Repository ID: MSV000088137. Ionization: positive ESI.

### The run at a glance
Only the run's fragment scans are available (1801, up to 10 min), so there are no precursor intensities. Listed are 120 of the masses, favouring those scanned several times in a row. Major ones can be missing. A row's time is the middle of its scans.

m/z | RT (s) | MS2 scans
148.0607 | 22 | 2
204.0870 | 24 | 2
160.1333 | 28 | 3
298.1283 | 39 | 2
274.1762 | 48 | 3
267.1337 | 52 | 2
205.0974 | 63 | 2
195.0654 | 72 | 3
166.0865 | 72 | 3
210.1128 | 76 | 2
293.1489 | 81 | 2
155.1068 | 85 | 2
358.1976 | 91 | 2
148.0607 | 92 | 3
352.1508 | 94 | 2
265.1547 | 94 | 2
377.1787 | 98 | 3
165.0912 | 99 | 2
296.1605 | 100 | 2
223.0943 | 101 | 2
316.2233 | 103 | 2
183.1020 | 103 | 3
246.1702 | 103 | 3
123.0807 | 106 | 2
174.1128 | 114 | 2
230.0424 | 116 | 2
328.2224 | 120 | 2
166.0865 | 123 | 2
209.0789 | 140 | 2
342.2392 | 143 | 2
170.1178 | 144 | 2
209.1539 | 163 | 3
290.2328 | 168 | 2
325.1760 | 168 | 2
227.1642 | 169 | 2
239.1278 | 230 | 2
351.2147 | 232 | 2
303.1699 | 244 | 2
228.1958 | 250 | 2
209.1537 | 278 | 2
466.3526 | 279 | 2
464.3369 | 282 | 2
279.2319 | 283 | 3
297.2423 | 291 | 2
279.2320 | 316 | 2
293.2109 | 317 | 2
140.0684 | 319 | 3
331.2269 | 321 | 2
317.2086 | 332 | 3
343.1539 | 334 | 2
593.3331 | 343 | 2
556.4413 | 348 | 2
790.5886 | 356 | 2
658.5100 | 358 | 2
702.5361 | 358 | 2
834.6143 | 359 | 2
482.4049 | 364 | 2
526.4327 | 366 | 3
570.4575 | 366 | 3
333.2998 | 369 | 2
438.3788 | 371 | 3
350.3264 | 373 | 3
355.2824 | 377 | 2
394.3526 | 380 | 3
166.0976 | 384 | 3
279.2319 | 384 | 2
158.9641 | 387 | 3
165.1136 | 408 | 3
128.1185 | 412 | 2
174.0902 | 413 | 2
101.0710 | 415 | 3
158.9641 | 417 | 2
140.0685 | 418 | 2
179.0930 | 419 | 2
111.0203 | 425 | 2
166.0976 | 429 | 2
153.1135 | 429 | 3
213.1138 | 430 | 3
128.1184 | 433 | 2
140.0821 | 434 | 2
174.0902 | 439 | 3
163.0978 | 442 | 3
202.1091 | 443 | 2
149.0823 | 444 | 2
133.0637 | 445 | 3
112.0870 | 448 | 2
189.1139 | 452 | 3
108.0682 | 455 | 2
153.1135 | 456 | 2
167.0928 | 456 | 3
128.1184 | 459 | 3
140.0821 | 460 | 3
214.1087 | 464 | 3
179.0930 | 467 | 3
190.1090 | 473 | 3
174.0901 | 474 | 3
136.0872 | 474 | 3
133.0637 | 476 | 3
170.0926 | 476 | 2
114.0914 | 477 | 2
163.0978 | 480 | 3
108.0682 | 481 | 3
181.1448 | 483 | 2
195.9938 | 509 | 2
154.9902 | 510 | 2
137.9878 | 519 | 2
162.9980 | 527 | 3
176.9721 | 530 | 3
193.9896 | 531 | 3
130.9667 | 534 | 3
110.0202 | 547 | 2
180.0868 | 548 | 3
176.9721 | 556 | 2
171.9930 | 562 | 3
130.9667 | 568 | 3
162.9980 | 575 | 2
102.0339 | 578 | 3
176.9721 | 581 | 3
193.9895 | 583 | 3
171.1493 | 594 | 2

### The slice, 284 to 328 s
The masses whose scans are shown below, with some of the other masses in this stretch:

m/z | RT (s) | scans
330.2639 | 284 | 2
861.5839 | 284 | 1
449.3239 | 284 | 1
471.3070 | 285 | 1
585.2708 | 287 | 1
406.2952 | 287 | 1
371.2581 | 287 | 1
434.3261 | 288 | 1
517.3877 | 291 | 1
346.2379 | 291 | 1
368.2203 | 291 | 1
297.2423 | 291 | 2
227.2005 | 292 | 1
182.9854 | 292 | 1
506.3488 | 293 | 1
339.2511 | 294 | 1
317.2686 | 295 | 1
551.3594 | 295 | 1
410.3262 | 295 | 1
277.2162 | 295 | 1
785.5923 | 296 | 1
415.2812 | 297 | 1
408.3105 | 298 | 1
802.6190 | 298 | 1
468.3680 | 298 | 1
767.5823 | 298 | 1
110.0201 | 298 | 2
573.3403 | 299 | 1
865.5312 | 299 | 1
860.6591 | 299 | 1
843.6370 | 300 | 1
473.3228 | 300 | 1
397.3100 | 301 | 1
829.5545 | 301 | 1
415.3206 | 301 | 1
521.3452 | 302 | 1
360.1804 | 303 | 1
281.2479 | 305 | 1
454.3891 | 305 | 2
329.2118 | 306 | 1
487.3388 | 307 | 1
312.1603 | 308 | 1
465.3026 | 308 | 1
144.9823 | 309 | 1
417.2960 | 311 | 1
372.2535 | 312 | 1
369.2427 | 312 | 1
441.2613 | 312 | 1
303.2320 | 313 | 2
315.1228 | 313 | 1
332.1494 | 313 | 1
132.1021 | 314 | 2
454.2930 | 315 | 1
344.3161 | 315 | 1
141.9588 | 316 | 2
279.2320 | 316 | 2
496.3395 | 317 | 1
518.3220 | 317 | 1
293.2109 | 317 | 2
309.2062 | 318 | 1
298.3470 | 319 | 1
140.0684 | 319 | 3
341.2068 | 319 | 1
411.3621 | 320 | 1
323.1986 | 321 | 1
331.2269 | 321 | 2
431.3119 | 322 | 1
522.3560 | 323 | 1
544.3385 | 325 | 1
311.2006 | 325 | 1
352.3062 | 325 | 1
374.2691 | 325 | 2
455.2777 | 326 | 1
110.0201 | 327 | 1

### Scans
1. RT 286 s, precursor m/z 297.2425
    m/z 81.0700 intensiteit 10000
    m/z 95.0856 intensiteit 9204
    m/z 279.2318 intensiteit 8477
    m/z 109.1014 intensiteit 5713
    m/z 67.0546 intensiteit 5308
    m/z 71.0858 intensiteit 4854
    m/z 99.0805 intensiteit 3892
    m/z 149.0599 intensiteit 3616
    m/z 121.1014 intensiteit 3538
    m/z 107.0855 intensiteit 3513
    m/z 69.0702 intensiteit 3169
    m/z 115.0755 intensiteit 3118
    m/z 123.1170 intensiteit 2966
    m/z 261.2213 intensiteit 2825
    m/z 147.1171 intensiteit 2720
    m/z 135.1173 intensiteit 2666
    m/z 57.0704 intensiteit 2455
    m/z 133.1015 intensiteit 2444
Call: Ion formula C18H33O3+; adduct and structure open. (p = 1.00).
Assigned peaks: m/z 279.2318 C18H31O2+ | m/z 261.2213 C18H29O+ | m/z 147.1171 C11H15+ | m/z 135.1173 C10H15+ | m/z 133.1015 C10H13+ | m/z 123.1170 C9H15+ | m/z 121.1014 C9H13+ | m/z 115.0755 C6H11O2+ | m/z 109.1014 C8H13+ | m/z 107.0855 C8H11+ | m/z 99.0805 C6H11O+ | m/z 95.0856 C7H11+ | m/z 81.0700 C6H9+ | m/z 71.0858 C5H11+ | m/z 69.0702 C5H9+ | m/z 67.0546 C5H7+ | m/z 57.0704 C4H9+

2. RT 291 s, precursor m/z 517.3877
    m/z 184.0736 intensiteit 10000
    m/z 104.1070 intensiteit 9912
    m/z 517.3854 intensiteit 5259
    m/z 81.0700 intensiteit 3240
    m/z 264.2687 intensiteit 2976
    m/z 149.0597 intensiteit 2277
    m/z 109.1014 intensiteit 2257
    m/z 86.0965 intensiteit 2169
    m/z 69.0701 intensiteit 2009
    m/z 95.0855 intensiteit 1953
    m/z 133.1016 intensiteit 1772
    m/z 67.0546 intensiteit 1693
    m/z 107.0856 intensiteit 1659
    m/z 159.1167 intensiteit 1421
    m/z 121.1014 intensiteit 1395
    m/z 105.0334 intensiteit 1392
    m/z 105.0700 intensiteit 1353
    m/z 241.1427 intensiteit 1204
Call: Low-mass fragments fit 159.1167 C12H15+, 133.1016 C10H13+, 121.1014 C9H13+, 109.1014 C8H13+, 107.0856 C8H11+, 105.0700 C8H9+, 104.1070 C5H14NO+, 95.0855 C7H11+, 86.0965 C5H12N+, 81.0700 C6H9+, 69.0701 C5H9+, 67.0546 C5H7+. Commonly read as 104.1070 (choline), though other structures fit.

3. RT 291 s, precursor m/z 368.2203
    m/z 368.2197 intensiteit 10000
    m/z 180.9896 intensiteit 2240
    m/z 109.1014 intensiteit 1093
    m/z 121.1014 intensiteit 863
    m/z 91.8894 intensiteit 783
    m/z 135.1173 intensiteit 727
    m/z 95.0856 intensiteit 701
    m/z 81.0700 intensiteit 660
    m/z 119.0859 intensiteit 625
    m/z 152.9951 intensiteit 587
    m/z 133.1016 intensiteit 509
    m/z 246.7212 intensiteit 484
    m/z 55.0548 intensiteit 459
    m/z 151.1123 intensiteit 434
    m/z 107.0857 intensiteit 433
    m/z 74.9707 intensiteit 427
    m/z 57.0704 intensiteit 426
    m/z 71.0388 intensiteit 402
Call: Tentative composition C18H35KNO4+. Another ion of the same compound would help confirm this. (p = 0.72).
Assigned peaks: m/z 368.2197 C18H35KNO4+ precursor | m/z 180.9896 C6H6KO4+ | m/z 152.9951 C5H6KO3+ | m/z 151.1123 C10H15O+ | m/z 135.1173 C10H15+ | m/z 133.1016 C10H13+ | m/z 121.1014 C9H13+ | m/z 119.0859 C9H11+ | m/z 109.1014 C8H13+ | m/z 107.0857 C8H11+ | m/z 95.0856 C7H11+ | m/z 81.0700 C6H9+ | m/z 57.0704 C4H9+ | m/z 55.0548 C4H7+

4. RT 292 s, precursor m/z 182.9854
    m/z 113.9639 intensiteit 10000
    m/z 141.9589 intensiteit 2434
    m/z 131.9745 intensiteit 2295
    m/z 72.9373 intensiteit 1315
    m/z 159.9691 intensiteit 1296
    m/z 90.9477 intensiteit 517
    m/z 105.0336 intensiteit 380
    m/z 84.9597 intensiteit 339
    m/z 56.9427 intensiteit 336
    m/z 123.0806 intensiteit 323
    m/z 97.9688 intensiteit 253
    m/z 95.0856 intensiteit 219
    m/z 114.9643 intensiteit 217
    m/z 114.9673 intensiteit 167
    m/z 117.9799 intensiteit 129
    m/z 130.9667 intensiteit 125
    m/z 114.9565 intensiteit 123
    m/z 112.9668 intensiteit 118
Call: Reads as inorganic or metal-containing ion. (p = 0.80)

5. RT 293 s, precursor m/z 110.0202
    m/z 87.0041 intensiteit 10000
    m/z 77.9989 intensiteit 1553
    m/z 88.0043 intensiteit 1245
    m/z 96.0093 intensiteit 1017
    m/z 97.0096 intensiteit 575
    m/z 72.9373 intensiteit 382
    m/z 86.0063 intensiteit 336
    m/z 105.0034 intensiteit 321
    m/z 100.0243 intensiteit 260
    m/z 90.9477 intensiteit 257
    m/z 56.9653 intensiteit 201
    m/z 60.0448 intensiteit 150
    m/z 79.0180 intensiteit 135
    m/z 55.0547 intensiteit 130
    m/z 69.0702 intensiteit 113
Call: Reads as inorganic or metal-containing ion. This scan alone may not settle the call. (p = 0.89)

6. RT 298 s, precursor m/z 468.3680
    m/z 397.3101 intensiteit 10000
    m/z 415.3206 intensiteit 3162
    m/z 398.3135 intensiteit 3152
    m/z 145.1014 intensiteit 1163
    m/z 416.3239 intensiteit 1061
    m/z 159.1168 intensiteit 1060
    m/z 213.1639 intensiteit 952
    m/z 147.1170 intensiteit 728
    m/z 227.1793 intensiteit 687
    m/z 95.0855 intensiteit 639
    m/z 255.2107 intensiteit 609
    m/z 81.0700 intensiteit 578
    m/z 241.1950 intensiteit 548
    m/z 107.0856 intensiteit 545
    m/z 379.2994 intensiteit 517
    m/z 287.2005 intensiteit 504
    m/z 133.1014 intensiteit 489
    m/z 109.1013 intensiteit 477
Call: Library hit: trihydroxycholestanoic acid; C27H46O5; [M+NH4]+; CC(CCCC(C)C1CCC2C3C(O)CC4CC(O)CCC4(C)C3CC(O)C12C)C(=O)O. Isomers are not excluded. (Lipids and lipid-like molecules / Steroids and steroid derivatives).
Assigned peaks: m/z 415.3206 C27H43O3+ | m/z 397.3101 C27H41O2+ | m/z 379.2994 C27H39O+ | m/z 255.2107 C19H27+ | m/z 241.1950 C18H25+ | m/z 227.1793 C17H23+ | m/z 213.1639 C16H21+ | m/z 159.1168 C12H15+ | m/z 147.1170 C11H15+ | m/z 145.1014 C11H13+ | m/z 133.1014 C10H13+ | m/z 109.1013 C8H13+ | m/z 107.0856 C8H11+ | m/z 95.0855 C7H11+ | m/z 81.0700 C6H9+

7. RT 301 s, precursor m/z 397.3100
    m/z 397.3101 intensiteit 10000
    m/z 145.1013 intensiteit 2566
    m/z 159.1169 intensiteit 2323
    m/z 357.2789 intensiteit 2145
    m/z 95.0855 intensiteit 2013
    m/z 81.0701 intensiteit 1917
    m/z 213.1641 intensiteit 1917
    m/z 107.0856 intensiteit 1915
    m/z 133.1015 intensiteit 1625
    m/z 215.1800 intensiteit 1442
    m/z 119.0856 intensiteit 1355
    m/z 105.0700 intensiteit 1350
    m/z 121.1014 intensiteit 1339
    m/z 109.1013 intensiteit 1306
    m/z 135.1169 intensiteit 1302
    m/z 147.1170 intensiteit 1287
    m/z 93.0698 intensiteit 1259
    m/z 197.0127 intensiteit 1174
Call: Ion formula C27H41O2+; adduct and structure open. (p = 1.00). Likely class: Steroids and steroid derivatives.
Assigned peaks: m/z 397.3101 C27H41O2+ precursor | m/z 357.2789 C24H37O2+ | m/z 215.1800 C16H23+ | m/z 213.1641 C16H21+ | m/z 159.1169 C12H15+ | m/z 147.1170 C11H15+ | m/z 145.1013 C11H13+ | m/z 135.1169 C10H15+ | m/z 133.1015 C10H13+ | m/z 121.1014 C9H13+ | m/z 119.0856 C9H11+ | m/z 109.1013 C8H13+ | m/z 107.0856 C8H11+ | m/z 105.0700 C8H9+ | m/z 95.0855 C7H11+ | m/z 93.0698 C7H9+ | m/z 81.0701 C6H9+

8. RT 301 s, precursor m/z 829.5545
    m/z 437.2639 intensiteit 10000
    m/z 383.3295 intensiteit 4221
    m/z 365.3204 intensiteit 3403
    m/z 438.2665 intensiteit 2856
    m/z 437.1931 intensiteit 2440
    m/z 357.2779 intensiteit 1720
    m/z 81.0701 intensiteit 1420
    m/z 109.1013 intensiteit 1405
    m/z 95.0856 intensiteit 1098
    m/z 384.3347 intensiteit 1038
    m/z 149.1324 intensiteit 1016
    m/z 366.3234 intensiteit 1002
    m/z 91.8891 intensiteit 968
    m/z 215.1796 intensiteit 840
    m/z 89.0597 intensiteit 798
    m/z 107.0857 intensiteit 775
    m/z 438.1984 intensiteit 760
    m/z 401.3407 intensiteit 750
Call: Low-mass fragments fit 149.1324 C11H17+, 109.1013 C8H13+, 107.0857 C8H11+, 95.0856 C7H11+, 89.0597 C4H9O2+, 81.0701 C6H9+.

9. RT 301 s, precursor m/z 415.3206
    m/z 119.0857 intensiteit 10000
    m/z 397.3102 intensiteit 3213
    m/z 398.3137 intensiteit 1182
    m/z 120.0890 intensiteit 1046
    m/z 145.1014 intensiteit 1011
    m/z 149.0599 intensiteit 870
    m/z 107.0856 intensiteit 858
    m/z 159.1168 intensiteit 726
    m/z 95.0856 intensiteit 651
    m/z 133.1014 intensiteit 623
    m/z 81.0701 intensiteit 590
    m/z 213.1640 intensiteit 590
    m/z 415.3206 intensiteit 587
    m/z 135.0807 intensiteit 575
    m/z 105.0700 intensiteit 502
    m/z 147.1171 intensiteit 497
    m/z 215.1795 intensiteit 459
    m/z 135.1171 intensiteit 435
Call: Comes out with scan 6, and the two masses fit one molecule, C27H46O5, as [M+NH4]+ there and [M+H-2H2O]+ here. So this ion is probably C27H43O3+.
Assigned peaks: m/z 415.3206 C27H43O3+ precursor | m/z 397.3102 C27H41O2+ | m/z 215.1795 C16H23+ | m/z 213.1640 C16H21+ | m/z 159.1168 C12H15+ | m/z 149.0599 C9H9O2+ | m/z 147.1171 C11H15+ | m/z 145.1014 C11H13+ | m/z 135.1171 C10H15+ | m/z 135.0807 C9H11O+ | m/z 133.1014 C10H13+ | m/z 119.0857 C9H11+ | m/z 107.0856 C8H11+ | m/z 105.0700 C8H9+ | m/z 95.0856 C7H11+ | m/z 81.0701 C6H9+

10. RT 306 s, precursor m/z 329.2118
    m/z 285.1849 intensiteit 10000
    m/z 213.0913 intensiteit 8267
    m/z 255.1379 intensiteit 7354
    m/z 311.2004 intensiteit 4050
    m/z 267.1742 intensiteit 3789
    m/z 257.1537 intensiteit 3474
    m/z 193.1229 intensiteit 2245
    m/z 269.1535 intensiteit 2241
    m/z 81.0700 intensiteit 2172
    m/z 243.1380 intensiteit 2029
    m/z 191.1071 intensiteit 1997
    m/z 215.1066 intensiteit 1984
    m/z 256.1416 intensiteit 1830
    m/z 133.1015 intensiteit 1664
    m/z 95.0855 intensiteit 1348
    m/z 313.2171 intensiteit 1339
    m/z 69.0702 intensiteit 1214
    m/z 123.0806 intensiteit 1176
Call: Ion formula C21H29O3+; adduct and structure open. (p = 0.98).
Assigned peaks: m/z 311.2004 C21H27O2+ | m/z 285.1849 C19H25O2+ | m/z 269.1535 C18H21O2+ | m/z 267.1742 C19H23O+ | m/z 257.1537 C17H21O2+ | m/z 255.1379 C17H19O2+ | m/z 243.1380 C16H19O2+ | m/z 215.1066 C14H15O2+ | m/z 213.0913 C14H13O2+ | m/z 193.1229 C12H17O2+ | m/z 191.1071 C12H15O2+ | m/z 133.1015 C10H13+ | m/z 123.0806 C8H11O+ | m/z 95.0855 C7H11+ | m/z 81.0700 C6H9+ | m/z 69.0702 C5H9+

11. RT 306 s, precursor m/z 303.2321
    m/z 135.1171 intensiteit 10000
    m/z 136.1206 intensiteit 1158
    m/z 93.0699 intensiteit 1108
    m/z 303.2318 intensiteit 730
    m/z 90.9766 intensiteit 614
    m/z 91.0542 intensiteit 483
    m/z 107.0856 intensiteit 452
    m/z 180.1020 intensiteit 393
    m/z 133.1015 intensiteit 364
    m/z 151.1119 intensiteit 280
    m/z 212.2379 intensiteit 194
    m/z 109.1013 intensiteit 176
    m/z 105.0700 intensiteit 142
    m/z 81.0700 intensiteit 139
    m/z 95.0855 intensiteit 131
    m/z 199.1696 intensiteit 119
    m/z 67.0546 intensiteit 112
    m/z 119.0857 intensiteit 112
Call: Ion C20H31O2+, likely [M+H]+ of C20H30O2; structure open. (p = 0.76).
Assigned peaks: m/z 303.2318 C20H31O2+ precursor | m/z 135.1171 C10H15+ | m/z 107.0856 C8H11+ | m/z 93.0699 C7H9+ | m/z 91.0542 C7H7+
Candidates for C20H30O2 [M+H]+, with the chance of each: 2-(2-adamantylperoxy)adamantane, C1C2CC3CC1CC(C2)C3OOC1C2CC3CC(C2)CC1C3: 0.07 | 5-(4-hydroxy-1-adamantyl)adamantan-2-ol, OC1C2CC3CC1CC(C14CC5CC(C1)C(O)C(C5)C4)(C3)C2: 0.06 | 1-(1-adamantylperoxy)adamantane, C1C2CC3CC1CC(OOC14CC5CC(CC(C5)C1)C4)(C2)C3: 0.05 | not listed: 0.82

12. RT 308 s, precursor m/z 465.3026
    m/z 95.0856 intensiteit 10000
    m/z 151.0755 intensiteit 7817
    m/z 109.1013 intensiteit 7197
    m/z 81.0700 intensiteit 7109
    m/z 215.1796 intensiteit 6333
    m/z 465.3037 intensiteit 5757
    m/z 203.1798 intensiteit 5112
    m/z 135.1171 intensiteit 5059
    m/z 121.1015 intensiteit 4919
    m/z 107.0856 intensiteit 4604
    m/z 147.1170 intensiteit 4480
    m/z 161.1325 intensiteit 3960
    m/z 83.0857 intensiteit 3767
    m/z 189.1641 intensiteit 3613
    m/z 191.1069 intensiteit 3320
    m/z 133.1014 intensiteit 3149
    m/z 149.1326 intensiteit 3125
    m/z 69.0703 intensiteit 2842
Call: Ion C27H45O4S+, likely [M+H-2H2O]+ of C27H48O6S; structure open. (p = 0.87). Likely class: Steroids and steroid derivatives.
Assigned peaks: m/z 465.3037 C27H45O4S+ precursor | m/z 215.1796 C16H23+ | m/z 203.1798 C15H23+ | m/z 191.1069 C12H15O2+ | m/z 189.1641 C14H21+ | m/z 161.1325 C12H17+ | m/z 151.0755 C9H11O2+ | m/z 149.1326 C11H17+ | m/z 147.1170 C11H15+ | m/z 135.1171 C10H15+ | m/z 133.1014 C10H13+ | m/z 121.1015 C9H13+ | m/z 109.1013 C8H13+ | m/z 107.0856 C8H11+ | m/z 95.0856 C7H11+ | m/z 83.0857 C6H11+ | m/z 81.0700 C6H9+ | m/z 69.0703 C5H9+
Candidates, with the chance of each: CC(CCCC(C)C1CCC2C3C(O)CC4CC(O)CCC4(C)C3CCC12C)COS(=O)(=O)O as [M+H-2H2O]+ (in silico): 0.10 | CC(C)=CCCC(C)C1CCC2C3CC=C4CC(OS(=O)(=O)O)CCC4(C)C3CCC12C as [M+H]+: 0.07 | CC(C)C(CCC(C)C1CCC2C3C(O)CC4CC(O)CCC4(C)C3CCC12C)OS(=O)(=O)O as [M+H-2H2O]+: 0.05 | not listed: 0.78

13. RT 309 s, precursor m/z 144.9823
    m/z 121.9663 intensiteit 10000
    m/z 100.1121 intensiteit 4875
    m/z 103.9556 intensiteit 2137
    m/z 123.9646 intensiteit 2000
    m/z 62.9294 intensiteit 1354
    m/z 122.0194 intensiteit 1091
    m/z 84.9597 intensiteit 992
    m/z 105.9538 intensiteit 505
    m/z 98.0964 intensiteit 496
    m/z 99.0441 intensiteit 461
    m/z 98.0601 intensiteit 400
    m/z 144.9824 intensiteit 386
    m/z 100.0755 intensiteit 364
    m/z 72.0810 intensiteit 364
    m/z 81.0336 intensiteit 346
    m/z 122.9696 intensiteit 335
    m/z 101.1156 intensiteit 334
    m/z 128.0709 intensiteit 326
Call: Reads as inorganic or metal-containing ion. This scan alone may not settle the call. (p = 0.78)

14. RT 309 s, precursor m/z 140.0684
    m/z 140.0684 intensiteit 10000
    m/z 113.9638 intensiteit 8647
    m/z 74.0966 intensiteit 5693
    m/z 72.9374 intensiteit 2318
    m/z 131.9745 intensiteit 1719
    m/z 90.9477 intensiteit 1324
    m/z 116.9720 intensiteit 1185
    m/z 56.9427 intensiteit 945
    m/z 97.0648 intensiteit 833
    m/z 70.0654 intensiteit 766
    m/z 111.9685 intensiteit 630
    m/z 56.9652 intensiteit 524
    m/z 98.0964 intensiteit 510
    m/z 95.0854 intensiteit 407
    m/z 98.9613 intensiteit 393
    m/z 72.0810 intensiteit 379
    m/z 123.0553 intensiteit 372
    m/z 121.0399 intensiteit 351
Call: Low-mass fragments fit 70.0654 C4H8N+.

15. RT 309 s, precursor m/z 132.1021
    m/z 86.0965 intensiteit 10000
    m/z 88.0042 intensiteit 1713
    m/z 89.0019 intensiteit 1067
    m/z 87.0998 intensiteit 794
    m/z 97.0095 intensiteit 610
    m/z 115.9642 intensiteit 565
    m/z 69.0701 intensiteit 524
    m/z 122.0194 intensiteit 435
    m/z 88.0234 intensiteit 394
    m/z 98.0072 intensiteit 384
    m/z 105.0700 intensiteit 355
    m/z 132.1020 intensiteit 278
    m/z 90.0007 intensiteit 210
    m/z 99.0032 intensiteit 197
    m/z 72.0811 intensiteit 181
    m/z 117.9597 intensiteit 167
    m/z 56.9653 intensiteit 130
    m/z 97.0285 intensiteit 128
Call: Ion C6H14NO2+, likely [M+H]+ of C6H13NO2; structure open. (p = 0.98). Likely class: Carboxylic acids and derivatives.
Assigned peaks: m/z 132.1020 C6H14NO2+ precursor | m/z 86.0965 C5H12N+ | m/z 69.0701 C5H9+
Candidates for C6H13NO2 [M+H]+, with the chance of each: Leucine, CC(C)CC(N)C(=O)O: 0.13 | Isoleucine, CCC(C)C(N)C(=O)O: 0.06 | Norleucine, CCCCC(N)C(=O)O: 0.04 | not listed: 0.77

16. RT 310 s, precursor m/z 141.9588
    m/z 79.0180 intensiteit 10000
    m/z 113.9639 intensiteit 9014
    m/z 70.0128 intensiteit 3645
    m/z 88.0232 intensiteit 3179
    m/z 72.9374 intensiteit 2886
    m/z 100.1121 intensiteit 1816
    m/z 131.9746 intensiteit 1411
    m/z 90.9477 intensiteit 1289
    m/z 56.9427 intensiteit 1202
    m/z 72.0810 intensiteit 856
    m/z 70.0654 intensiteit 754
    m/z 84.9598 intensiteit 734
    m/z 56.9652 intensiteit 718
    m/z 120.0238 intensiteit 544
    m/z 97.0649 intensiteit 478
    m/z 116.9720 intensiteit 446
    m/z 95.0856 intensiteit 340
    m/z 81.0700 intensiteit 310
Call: Likely iron adduct ion: FeC3H4NO2+. (p = 0.97)

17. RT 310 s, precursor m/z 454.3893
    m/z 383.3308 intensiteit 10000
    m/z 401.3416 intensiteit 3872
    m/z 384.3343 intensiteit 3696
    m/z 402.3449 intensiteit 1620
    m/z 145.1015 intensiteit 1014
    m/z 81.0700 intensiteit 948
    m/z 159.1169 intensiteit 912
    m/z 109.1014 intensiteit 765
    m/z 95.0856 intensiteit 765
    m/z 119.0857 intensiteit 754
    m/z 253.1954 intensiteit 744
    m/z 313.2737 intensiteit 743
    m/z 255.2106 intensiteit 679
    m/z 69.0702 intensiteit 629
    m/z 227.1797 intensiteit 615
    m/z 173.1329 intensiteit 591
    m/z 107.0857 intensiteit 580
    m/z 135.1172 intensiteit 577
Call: [M+NH4]+ of C27H48O4: 5beta-cholestane-3alpha,7alpha,12alpha,26-tetrol, CC(CO)CCCC(C)C1CCC2C3C(O)CC4CC(O)CCC4(C)C3CC(O)C12C, or an isomer much like it. (p = 0.91). Likely class: Steroids and steroid derivatives.
Assigned peaks: m/z 401.3416 C27H45O2+ | m/z 383.3308 C27H43O+ | m/z 313.2737 C19H37O3+ | m/z 227.1797 C17H23+ | m/z 173.1329 C13H17+ | m/z 159.1169 C12H15+ | m/z 145.1015 C11H13+ | m/z 135.1172 C10H15+ | m/z 119.0857 C9H11+ | m/z 109.1014 C8H13+ | m/z 107.0857 C8H11+ | m/z 95.0856 C7H11+ | m/z 81.0700 C6H9+ | m/z 69.0702 C5H9+
Candidates for C27H48O4 [M+NH4]+, with the chance of each: 5beta-cholestane-3alpha,7alpha,12alpha,26-tetrol, CC(CO)CCCC(C)C1CCC2C3C(O)CC4CC(O)CCC4(C)C3CC(O)C12C: 0.41 | 5beta-Cholestane-3alpha,7alpha,12alpha,23-tetrol, CC(C)CC(O)CC(C)C1CCC2C3C(O)CC4CC(O)CCC4(C)C3CC(O)C12C: 0.05 | Cholestane-3,7,12,25-tetrol, CC(CCCC(C)(C)O)C1CCC2C3C(O)CC4CC(O)CCC4(C)C3CC(O)C12C: 0.04 | 5alpha-Cholestane-3alpha,7alpha,16alpha,26-tetrol, CC(CO)CCCC(C)C1C(O)CC2C3C(O)CC4CC(O)CCC4(C)C3CCC21C: 0.04 | 5beta-cholestane-3alpha,7alpha,12alpha,24-tetrol, CC(C)C(O)CCC(C)C1CCC2C3C(O)CC4CC(O)CCC4(C)C3CC(O)C12C: 0.03 | not listed: 0.43

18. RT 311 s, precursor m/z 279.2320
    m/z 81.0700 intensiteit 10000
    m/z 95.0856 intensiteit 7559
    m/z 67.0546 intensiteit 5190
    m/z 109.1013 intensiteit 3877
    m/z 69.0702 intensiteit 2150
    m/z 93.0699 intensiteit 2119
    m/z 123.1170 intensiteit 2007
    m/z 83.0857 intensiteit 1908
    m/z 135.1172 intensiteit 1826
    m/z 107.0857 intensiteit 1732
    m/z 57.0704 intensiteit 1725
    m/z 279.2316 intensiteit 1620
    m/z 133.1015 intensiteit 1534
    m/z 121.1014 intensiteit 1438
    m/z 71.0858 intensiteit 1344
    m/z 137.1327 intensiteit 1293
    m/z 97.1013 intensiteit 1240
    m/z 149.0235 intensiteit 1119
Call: Ion formula C18H31O2+; adduct and structure open. (p = 1.00). Likely class: Fatty Acyls.
Assigned peaks: m/z 279.2316 C18H31O2+ precursor | m/z 137.1327 C10H17+ | m/z 135.1172 C10H15+ | m/z 133.1015 C10H13+ | m/z 123.1170 C9H15+ | m/z 121.1014 C9H13+ | m/z 109.1013 C8H13+ | m/z 107.0857 C8H11+ | m/z 97.1013 C7H13+ | m/z 95.0856 C7H11+ | m/z 93.0699 C7H9+ | m/z 83.0857 C6H11+ | m/z 81.0700 C6H9+ | m/z 71.0858 C5H11+ | m/z 69.0702 C5H9+ | m/z 67.0546 C5H7+ | m/z 57.0704 C4H9+

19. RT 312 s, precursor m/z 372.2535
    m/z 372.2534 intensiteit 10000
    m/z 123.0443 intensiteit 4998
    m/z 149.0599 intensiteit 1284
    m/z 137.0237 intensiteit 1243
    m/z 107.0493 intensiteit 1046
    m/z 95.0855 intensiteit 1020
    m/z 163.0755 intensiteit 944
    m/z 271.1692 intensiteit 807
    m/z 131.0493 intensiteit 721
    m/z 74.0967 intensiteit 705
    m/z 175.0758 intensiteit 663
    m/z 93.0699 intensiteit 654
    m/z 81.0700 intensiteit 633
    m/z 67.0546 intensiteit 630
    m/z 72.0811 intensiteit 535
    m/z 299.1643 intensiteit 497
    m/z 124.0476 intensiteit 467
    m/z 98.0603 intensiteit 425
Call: Ion C23H34NO3+, likely [M+H]+ of C23H33NO3; structure open. (p = 0.98). Likely class: Phenols.
Assigned peaks: m/z 372.2534 C23H34NO3+ precursor | m/z 299.1643 C19H23O3+ | m/z 271.1692 C18H23O2+ | m/z 175.0758 C11H11O2+ | m/z 163.0755 C10H11O2+ | m/z 149.0599 C9H9O2+ | m/z 137.0237 C7H5O3+ | m/z 131.0493 C9H7O+ | m/z 123.0443 C7H7O2+ | m/z 107.0493 C7H7O+ | m/z 98.0603 C5H8NO+ | m/z 95.0855 C7H11+ | m/z 93.0699 C7H9+ | m/z 81.0700 C6H9+ | m/z 74.0967 C4H12N+ | m/z 72.0811 C4H10N+ | m/z 67.0546 C5H7+
Candidates for C23H33NO3 [M+H]+, with the chance of each: CC(C)CNC(=O)C=CC=CCCCCCCC=Cc1ccc(O)c(O)c1 (in silico): 0.18 | CC(C)CNC(=O)C=CCCCCCCCC=Cc1ccc2c(c1)OCO2: 0.03 | not listed: 0.79

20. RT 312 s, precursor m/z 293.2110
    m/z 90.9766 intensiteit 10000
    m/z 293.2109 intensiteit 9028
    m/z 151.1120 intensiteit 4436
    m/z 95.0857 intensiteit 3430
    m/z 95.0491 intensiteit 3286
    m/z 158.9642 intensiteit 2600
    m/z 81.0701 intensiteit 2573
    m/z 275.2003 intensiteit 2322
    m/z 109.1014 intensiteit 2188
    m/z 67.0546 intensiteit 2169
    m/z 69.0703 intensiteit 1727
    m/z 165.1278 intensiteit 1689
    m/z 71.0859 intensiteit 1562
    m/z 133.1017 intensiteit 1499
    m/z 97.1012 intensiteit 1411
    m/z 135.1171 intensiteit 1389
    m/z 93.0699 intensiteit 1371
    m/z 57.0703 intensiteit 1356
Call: Ion formula C18H29O3+; adduct and structure open. (p = 1.00).
Assigned peaks: m/z 293.2109 C18H29O3+ precursor | m/z 275.2003 C18H27O2+ | m/z 165.1278 C11H17O+ | m/z 151.1120 C10H15O+ | m/z 135.1171 C10H15+ | m/z 133.1017 C10H13+ | m/z 109.1014 C8H13+ | m/z 97.1012 C7H13+ | m/z 95.0857 C7H11+ | m/z 95.0491 C6H7O+ | m/z 93.0699 C7H9+ | m/z 81.0701 C6H9+ | m/z 71.0859 C5H11+ | m/z 69.0703 C5H9+ | m/z 67.0546 C5H7+ | m/z 57.0703 C4H9+

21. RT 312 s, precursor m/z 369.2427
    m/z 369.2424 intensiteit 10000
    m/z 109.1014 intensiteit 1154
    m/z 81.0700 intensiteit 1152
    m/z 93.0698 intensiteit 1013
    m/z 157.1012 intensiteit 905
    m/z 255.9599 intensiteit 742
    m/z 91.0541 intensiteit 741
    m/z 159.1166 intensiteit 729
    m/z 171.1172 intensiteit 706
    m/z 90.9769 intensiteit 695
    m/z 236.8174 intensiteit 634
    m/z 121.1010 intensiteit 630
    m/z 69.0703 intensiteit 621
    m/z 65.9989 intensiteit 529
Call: Tentative composition C24H33O3+. (p = 0.74).
Assigned peaks: m/z 369.2424 C24H33O3+ precursor | m/z 171.1172 C13H15+ | m/z 159.1166 C12H15+ | m/z 157.1012 C12H13+ | m/z 121.1010 C9H13+ | m/z 109.1014 C8H13+ | m/z 93.0698 C7H9+ | m/z 91.0541 C7H7+ | m/z 81.0700 C6H9+ | m/z 69.0703 C5H9+
Candidates, with the chance of each: C=CCC1CC(C)(C)C(C=CC(C)=CC=CC(C)=CC(=O)OC)=C(C)C1=O as [M+H]+: 0.10 | CC(C)=CCCC(C)=CCCC(C)=CCOC1=CCC2C=CC(=O)OC2=C1 as [M+H]+: 0.07 | CC(C)=CCCC(C)=CCCC(C)=CCC1=CCC(C2=CC(=O)OC2O)OC1 as [M+H-H2O]+: 0.06 | not listed: 0.77

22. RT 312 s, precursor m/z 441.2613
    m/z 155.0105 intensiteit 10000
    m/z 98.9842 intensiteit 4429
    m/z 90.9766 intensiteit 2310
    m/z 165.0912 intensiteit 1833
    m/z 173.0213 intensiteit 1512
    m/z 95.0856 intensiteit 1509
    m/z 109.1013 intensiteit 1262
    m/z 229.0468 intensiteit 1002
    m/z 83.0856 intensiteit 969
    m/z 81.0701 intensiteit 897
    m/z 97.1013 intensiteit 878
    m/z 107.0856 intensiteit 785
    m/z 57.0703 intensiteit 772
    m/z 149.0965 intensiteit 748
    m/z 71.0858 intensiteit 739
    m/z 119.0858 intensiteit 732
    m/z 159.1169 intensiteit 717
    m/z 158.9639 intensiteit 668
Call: Tentatively the lipid LPG O-14:1 (C20H41O8P, [M+H]+). (p = 0.53).
Assigned peaks: m/z 229.0468 C6H14O7P+ | m/z 173.0213 C3H10O6P+ | m/z 165.0912 C10H13O2+ | m/z 159.1169 C12H15+ | m/z 155.0105 C3H8O5P+ | m/z 149.0965 C10H13O+ | m/z 119.0858 C9H11+ | m/z 109.1013 C8H13+ | m/z 107.0856 C8H11+ | m/z 98.9842 H4O4P+ | m/z 97.1013 C7H13+ | m/z 95.0856 C7H11+ | m/z 83.0856 C6H11+ | m/z 81.0701 C6H9+ | m/z 71.0858 C5H11+ | m/z 57.0703 C4H9+

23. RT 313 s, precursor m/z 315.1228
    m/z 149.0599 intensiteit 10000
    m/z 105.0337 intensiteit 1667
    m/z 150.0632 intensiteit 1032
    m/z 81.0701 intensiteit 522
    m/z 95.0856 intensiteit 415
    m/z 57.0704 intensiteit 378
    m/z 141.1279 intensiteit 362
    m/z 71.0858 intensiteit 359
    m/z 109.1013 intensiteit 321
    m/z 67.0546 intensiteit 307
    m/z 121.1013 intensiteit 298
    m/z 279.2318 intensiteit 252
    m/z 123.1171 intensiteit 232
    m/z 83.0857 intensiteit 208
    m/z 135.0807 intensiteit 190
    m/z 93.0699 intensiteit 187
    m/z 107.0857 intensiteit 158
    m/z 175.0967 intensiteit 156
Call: Likely Diethylene glycol dibenzoate, O=C(OCCOCCOC(=O)c1ccccc1)c1ccccc1 (C18H18O5, [M+H]+). (p = 0.81).
Assigned peaks: m/z 149.0599 C9H9O2+ | m/z 105.0337 C7H5O+ benzoyl | m/z 95.0856 C7H11+ | m/z 81.0701 C6H9+
Candidates for C18H18O5 [M+H]+, with the chance of each: Diethylene glycol dibenzoate, O=C(OCCOCCOC(=O)c1ccccc1)c1ccccc1: 0.81 | not listed: 0.19

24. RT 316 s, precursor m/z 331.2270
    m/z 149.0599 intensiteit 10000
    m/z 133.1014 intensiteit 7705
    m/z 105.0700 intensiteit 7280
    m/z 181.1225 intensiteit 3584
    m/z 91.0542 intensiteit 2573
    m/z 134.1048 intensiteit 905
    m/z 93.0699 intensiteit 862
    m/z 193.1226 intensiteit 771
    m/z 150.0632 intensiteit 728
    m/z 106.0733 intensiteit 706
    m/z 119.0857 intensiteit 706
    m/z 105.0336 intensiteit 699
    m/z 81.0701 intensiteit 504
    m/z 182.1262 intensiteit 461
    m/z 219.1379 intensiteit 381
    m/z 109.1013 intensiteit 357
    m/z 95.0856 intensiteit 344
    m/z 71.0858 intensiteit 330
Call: Ion formula C21H31O3+; adduct and structure open. (p = 1.00).
Assigned peaks: m/z 193.1226 C12H17O2+ | m/z 181.1225 C11H17O2+ | m/z 149.0599 C9H9O2+ | m/z 133.1014 C10H13+ | m/z 119.0857 C9H11+ | m/z 105.0700 C8H9+ | m/z 105.0336 C7H5O+ | m/z 93.0699 C7H9+ | m/z 91.0542 C7H7+ | m/z 81.0701 C6H9+

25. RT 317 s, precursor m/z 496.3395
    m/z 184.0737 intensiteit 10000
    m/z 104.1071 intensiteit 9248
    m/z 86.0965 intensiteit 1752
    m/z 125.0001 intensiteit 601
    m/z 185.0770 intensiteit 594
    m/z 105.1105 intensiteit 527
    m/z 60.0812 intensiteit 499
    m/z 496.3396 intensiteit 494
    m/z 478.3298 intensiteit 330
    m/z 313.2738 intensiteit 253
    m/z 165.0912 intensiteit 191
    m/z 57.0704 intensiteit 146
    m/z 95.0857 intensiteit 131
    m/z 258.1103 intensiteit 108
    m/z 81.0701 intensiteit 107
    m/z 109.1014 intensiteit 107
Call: Lipid: LPC 16:0 (C24H50NO7P, [M+H]+). Branching and the place of the chain on the backbone are not determined.
Assigned peaks: m/z 496.3396 C24H51NO7P+ precursor | m/z 184.0737 C5H15NO4P+ | m/z 125.0001 C2H6O4P+ | m/z 104.1071 C5H14NO+ | m/z 86.0965 C5H12N+ | m/z 60.0812 C3H10N+

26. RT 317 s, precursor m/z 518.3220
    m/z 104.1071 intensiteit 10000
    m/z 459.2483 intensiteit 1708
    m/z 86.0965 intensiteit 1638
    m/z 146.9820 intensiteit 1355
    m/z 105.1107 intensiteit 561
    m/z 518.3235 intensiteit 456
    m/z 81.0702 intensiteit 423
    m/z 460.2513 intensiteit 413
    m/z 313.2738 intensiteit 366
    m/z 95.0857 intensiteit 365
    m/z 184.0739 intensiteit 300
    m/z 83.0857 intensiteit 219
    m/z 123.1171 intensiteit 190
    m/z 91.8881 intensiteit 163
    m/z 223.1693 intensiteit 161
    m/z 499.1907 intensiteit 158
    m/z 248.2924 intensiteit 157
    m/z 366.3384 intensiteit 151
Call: Comes out with scan 25, and the two masses fit one molecule, C24H50NO7P, as [M+H]+ there and [M+Na]+ here. [M+Na]+ of LPC 16:0, C24H50NO7P; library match, given at the level the spectrum supports. Branching and the place of the chain on the backbone are not determined. (lysophosphatidylcholine).
Assigned peaks: m/z 518.3235 C24H50NNaO7P+ precursor | m/z 459.2483 C21H41NaO7P+ | m/z 313.2738 C19H37O3+ | m/z 146.9820 C2H5NaO4P+ | m/z 104.1071 C5H14NO+ | m/z 95.0857 C7H11+ | m/z 86.0965 C5H12N+

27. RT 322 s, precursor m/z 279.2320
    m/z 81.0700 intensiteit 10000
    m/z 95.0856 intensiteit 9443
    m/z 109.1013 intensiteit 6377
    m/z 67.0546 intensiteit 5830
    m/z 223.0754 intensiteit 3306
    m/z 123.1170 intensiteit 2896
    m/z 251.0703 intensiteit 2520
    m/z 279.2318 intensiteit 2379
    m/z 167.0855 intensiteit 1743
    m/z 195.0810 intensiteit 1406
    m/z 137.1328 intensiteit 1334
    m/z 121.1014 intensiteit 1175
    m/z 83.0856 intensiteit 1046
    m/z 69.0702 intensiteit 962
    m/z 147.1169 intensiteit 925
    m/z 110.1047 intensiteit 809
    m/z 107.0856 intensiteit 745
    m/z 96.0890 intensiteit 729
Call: Ion formula C18H31O2+; adduct and structure open. (p = 1.00). Likely class: Fatty Acyls.
Assigned peaks: m/z 279.2318 C18H31O2+ precursor | m/z 147.1169 C11H15+ | m/z 137.1328 C10H17+ | m/z 123.1170 C9H15+ | m/z 121.1014 C9H13+ | m/z 109.1013 C8H13+ | m/z 107.0856 C8H11+ | m/z 95.0856 C7H11+ | m/z 83.0856 C6H11+ | m/z 81.0700 C6H9+ | m/z 69.0702 C5H9+ | m/z 67.0546 C5H7+

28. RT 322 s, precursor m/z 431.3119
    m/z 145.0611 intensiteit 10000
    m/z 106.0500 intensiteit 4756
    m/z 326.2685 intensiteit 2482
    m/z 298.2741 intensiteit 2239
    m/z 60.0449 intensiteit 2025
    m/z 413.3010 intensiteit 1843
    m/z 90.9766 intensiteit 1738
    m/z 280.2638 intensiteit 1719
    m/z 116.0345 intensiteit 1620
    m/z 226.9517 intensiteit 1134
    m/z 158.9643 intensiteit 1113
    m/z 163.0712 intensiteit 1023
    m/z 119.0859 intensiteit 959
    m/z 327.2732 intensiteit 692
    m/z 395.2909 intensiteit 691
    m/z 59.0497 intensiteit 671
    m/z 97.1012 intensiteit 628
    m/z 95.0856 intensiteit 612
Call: Ion C22H43N2O6+, likely [M+H]+ of C22H42N2O6; structure open. (p = 0.98). Likely class: Carboxylic acids and derivatives.
Assigned peaks: m/z 413.3010 C22H41N2O5+ | m/z 395.2909 C22H39N2O4+ | m/z 326.2685 C19H36NO3+ | m/z 298.2741 C18H36NO2+ | m/z 280.2638 C18H34NO+ | m/z 163.0712 C5H11N2O4+ | m/z 145.0611 C5H9N2O3+ | m/z 119.0859 C9H11+ | m/z 116.0345 C4H6NO3+ | m/z 106.0500 C3H8NO3+ | m/z 97.1012 C7H13+ | m/z 95.0856 C7H11+ | m/z 60.0449 C2H6NO+ | m/z 59.0497 C3H7O+

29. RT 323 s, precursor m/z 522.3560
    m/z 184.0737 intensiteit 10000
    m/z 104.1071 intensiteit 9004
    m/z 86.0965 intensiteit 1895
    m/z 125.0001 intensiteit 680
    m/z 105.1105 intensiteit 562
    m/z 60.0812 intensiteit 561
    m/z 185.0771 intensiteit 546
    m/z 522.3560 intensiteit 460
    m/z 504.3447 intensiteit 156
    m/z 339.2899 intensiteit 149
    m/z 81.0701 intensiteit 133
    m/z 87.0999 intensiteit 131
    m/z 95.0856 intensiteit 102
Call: [M+H]+ of LPC 18:1, C26H52NO7P (rule-based lipid annotation).
Assigned peaks: m/z 522.3560 C26H53NO7P+ precursor | m/z 184.0737 C5H15NO4P+ | m/z 125.0001 C2H6O4P+ | m/z 104.1071 C5H14NO+ | m/z 86.0965 C5H12N+ | m/z 60.0812 C3H10N+

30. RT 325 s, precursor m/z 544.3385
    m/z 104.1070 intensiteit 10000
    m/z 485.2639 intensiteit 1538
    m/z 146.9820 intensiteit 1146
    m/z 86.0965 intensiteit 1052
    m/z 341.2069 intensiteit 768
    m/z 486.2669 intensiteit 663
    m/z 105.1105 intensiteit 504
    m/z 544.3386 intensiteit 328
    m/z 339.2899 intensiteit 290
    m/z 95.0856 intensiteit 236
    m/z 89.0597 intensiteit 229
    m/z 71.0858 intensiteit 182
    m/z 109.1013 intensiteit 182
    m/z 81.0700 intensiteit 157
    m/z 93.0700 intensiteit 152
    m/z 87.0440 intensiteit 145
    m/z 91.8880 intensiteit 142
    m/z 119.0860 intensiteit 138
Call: Elutes with scan 29, and the two masses fit one molecule, C26H52NO7P, as [M+H]+ there and [M+Na]+ here. [M+Na]+ of C26H52NO7P. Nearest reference: LPC 18:1; the fit is partial. Belongs to lysophosphatidylcholine.
Assigned peaks: m/z 544.3386 C26H52NNaO7P+ precursor | m/z 485.2639 C23H43NaO7P+ | m/z 339.2899 C21H39O3+ | m/z 146.9820 C2H5NaO4P+ | m/z 109.1013 C8H13+ | m/z 104.1070 C5H14NO+ | m/z 95.0856 C7H11+ | m/z 86.0965 C5H12N+ | m/z 81.0700 C6H9+

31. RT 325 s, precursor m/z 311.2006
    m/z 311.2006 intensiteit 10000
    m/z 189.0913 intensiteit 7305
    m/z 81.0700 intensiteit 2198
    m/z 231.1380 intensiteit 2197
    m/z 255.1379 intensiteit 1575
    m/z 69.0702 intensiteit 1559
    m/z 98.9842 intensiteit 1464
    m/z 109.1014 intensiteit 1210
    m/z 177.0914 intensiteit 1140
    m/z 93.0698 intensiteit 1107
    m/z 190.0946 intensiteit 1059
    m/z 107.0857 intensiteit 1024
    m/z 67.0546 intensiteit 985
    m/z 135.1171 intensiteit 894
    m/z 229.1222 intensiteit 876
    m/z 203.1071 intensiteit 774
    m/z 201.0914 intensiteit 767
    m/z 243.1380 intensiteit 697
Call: Ion C21H27O2+, likely [M+H]+ of C21H26O2; structure open. (p = 0.75).
Assigned peaks: m/z 311.2006 C21H27O2+ precursor | m/z 255.1379 C17H19O2+ | m/z 243.1380 C16H19O2+ | m/z 231.1380 C15H19O2+ | m/z 229.1222 C15H17O2+ | m/z 203.1071 C13H15O2+ | m/z 201.0914 C13H13O2+ | m/z 189.0913 C12H13O2+ | m/z 177.0914 C11H13O2+ | m/z 135.1171 C10H15+ | m/z 109.1014 C8H13+ | m/z 107.0857 C8H11+ | m/z 93.0698 C7H9+ | m/z 81.0700 C6H9+ | m/z 69.0702 C5H9+ | m/z 67.0546 C5H7+
Candidates for C21H26O2 [M+H]+, with the chance of each: C#CCCCc1cc(O)c(C2C=C(C)CCC2C(=C)C)c(O)c1: 0.15 | C=C(C)C1CCC(C)=CC1c1c(O)cc(C2=CCCC2)cc1O (in silico): 0.04 | not listed: 0.81

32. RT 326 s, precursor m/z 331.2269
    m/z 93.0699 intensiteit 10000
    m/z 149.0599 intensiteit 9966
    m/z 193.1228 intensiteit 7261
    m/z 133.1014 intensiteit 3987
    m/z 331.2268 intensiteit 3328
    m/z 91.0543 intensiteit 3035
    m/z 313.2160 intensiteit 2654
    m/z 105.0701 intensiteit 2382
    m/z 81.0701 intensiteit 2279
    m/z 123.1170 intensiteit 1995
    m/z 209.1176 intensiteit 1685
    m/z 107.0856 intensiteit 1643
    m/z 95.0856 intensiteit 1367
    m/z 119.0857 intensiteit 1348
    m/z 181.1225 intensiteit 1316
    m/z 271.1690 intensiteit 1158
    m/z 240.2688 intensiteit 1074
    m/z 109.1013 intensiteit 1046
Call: Ion formula C21H31O3+; adduct and structure open. (p = 1.00).
Assigned peaks: m/z 331.2268 C21H31O3+ precursor | m/z 313.2160 C21H29O2+ | m/z 271.1690 C18H23O2+ | m/z 209.1176 C12H17O3+ | m/z 193.1228 C12H17O2+ | m/z 181.1225 C11H17O2+ | m/z 149.0599 C9H9O2+ | m/z 133.1014 C10H13+ | m/z 123.1170 C9H15+ | m/z 119.0857 C9H11+ | m/z 109.1013 C8H13+ | m/z 107.0856 C8H11+ | m/z 105.0701 C8H9+ | m/z 95.0856 C7H11+ | m/z 93.0699 C7H9+ | m/z 91.0543 C7H7+ | m/z 81.0701 C6H9+

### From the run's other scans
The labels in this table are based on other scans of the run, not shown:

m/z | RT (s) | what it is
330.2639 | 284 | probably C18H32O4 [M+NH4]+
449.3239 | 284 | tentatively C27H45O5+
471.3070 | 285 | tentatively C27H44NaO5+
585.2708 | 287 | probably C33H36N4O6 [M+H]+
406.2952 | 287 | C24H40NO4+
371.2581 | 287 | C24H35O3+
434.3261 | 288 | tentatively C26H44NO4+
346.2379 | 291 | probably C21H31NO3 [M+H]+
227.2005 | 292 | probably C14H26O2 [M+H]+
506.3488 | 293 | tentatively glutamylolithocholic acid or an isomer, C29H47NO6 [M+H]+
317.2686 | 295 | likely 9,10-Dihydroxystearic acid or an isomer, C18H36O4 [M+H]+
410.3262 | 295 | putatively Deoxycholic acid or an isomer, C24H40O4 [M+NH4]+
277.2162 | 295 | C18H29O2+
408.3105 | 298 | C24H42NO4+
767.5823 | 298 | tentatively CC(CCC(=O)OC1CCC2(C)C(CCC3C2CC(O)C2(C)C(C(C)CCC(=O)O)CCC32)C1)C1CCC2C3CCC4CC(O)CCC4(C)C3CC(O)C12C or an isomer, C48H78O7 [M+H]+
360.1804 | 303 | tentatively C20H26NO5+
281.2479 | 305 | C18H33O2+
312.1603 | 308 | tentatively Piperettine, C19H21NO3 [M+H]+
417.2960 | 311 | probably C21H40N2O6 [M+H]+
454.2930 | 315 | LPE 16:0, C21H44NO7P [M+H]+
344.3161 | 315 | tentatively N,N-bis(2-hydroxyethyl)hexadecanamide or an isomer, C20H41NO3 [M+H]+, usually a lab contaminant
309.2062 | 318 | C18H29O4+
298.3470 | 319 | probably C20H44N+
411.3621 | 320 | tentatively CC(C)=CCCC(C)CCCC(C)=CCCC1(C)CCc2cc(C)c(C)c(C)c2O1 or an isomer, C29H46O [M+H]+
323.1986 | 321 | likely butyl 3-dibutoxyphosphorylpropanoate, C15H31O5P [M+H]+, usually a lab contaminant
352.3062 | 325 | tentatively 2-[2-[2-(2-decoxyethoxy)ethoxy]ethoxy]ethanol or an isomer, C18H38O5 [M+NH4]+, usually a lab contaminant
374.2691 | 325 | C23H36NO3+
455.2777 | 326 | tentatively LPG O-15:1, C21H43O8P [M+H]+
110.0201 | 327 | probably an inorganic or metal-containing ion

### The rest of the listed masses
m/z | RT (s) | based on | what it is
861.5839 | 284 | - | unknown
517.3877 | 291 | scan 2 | unknown
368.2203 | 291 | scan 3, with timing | tentatively C18H35KNO4+, though it may just be [M+Na]+ of the molecule that gives 346.2379 (C21H31NO3)
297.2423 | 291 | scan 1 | C18H33O3+
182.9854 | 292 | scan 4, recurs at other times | probably an inorganic or metal-containing ion (perhaps background, or a peak's tail)
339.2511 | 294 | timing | probably [M+Na]+ of the molecule that gives 317.2686 (likely 9,10-Dihydroxystearic acid or an isomer)
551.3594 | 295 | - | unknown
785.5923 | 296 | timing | probably [2M+H]+ of the molecule that gives 410.3262 (putatively Deoxycholic acid or an isomer)
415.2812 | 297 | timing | probably [M+Na]+ of the molecule that gives 410.3262 (putatively Deoxycholic acid or an isomer)
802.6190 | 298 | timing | probably [2M+NH4]+ of the molecule that gives 410.3262 (putatively Deoxycholic acid or an isomer)
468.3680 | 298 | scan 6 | putatively trihydroxycholestanoic acid, C27H46O5 [M+NH4]+
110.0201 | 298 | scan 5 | probably an inorganic or metal-containing ion
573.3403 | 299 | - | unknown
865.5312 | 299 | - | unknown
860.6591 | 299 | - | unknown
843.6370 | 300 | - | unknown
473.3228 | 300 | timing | probably [M+Na]+ of the molecule that gives 468.3680 (putatively trihydroxycholestanoic acid)
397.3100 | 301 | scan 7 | C27H41O2+
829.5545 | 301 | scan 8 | unknown
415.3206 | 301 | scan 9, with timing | probably [M+H-2H2O]+ of the molecule that gives 468.3680 (putatively trihydroxycholestanoic acid)
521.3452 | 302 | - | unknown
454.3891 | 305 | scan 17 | 5beta-cholestane-3alpha,7alpha,12alpha,26-tetrol or an isomer, C27H48O4 [M+NH4]+
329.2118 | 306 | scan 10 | C21H29O3+
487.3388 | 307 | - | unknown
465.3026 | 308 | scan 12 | probably C27H48O6S [M+H-2H2O]+
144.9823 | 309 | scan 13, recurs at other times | probably an inorganic or metal-containing ion (perhaps background, or a peak's tail)
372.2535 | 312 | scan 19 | probably C23H33NO3 [M+H]+
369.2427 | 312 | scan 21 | tentatively C24H33O3+
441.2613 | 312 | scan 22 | tentatively LPG O-14:1, C20H41O8P [M+H]+
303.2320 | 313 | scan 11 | probably C20H30O2 [M+H]+
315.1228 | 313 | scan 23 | likely Diethylene glycol dibenzoate, C18H18O5 [M+H]+, usually a lab contaminant
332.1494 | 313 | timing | probably [M+NH4]+ of the molecule that gives 315.1228 (likely Diethylene glycol dibenzoate), usually a lab contaminant
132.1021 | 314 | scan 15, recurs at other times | probably C6H13NO2 [M+H]+ (perhaps background, or a peak's tail)
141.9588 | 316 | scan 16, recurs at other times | probably an iron adduct ion (perhaps background, or a peak's tail)
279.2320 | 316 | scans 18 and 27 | C18H31O2+
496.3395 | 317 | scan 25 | LPC 16:0, C24H50NO7P [M+H]+
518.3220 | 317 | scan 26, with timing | probably [M+Na]+ of the molecule that gives 496.3395 (LPC 16:0)
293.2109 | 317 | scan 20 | C18H29O3+
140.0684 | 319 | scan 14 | unknown
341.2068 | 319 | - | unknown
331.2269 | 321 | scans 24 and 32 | C21H31O3+
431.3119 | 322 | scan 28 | probably C22H42N2O6 [M+H]+
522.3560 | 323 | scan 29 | LPC 18:1, C26H52NO7P [M+H]+
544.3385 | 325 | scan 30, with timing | probably [M+Na]+ of the molecule that gives 522.3560 (LPC 18:1)
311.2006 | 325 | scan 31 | probably C21H26O2 [M+H]+

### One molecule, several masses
- At 295 s, 2 masses probably come from one molecule, likely 9,10-Dihydroxystearic acid or an isomer (C18H36O4): 317.2686 [M+H]+ and 339.2511 [M+Na]+.
- At 295 s, 4 masses probably come from one molecule, putatively Deoxycholic acid or an isomer (C24H40O4): 410.3262 [M+NH4]+, 415.2812 [M+Na]+, 785.5923 [2M+H]+ and 802.6190 [2M+NH4]+.
- At 298 s, 3 masses probably come from one molecule, putatively trihydroxycholestanoic acid (C27H46O5): 468.3680 [M+NH4]+, 473.3228 [M+Na]+ and 415.3206 [M+H-2H2O]+.
- At 313 s, 2 masses probably come from one molecule, likely Diethylene glycol dibenzoate (C18H18O5), usually a lab contaminant: 315.1228 [M+H]+ and 332.1494 [M+NH4]+.
- At 317 s, 2 masses probably come from one molecule, LPC 16:0 (C24H50NO7P): 496.3395 [M+H]+ and 518.3220 [M+Na]+.
- At 323 s, 2 masses probably come from one molecule, LPC 18:1 (C26H52NO7P): 522.3560 [M+H]+ and 544.3385 [M+Na]+.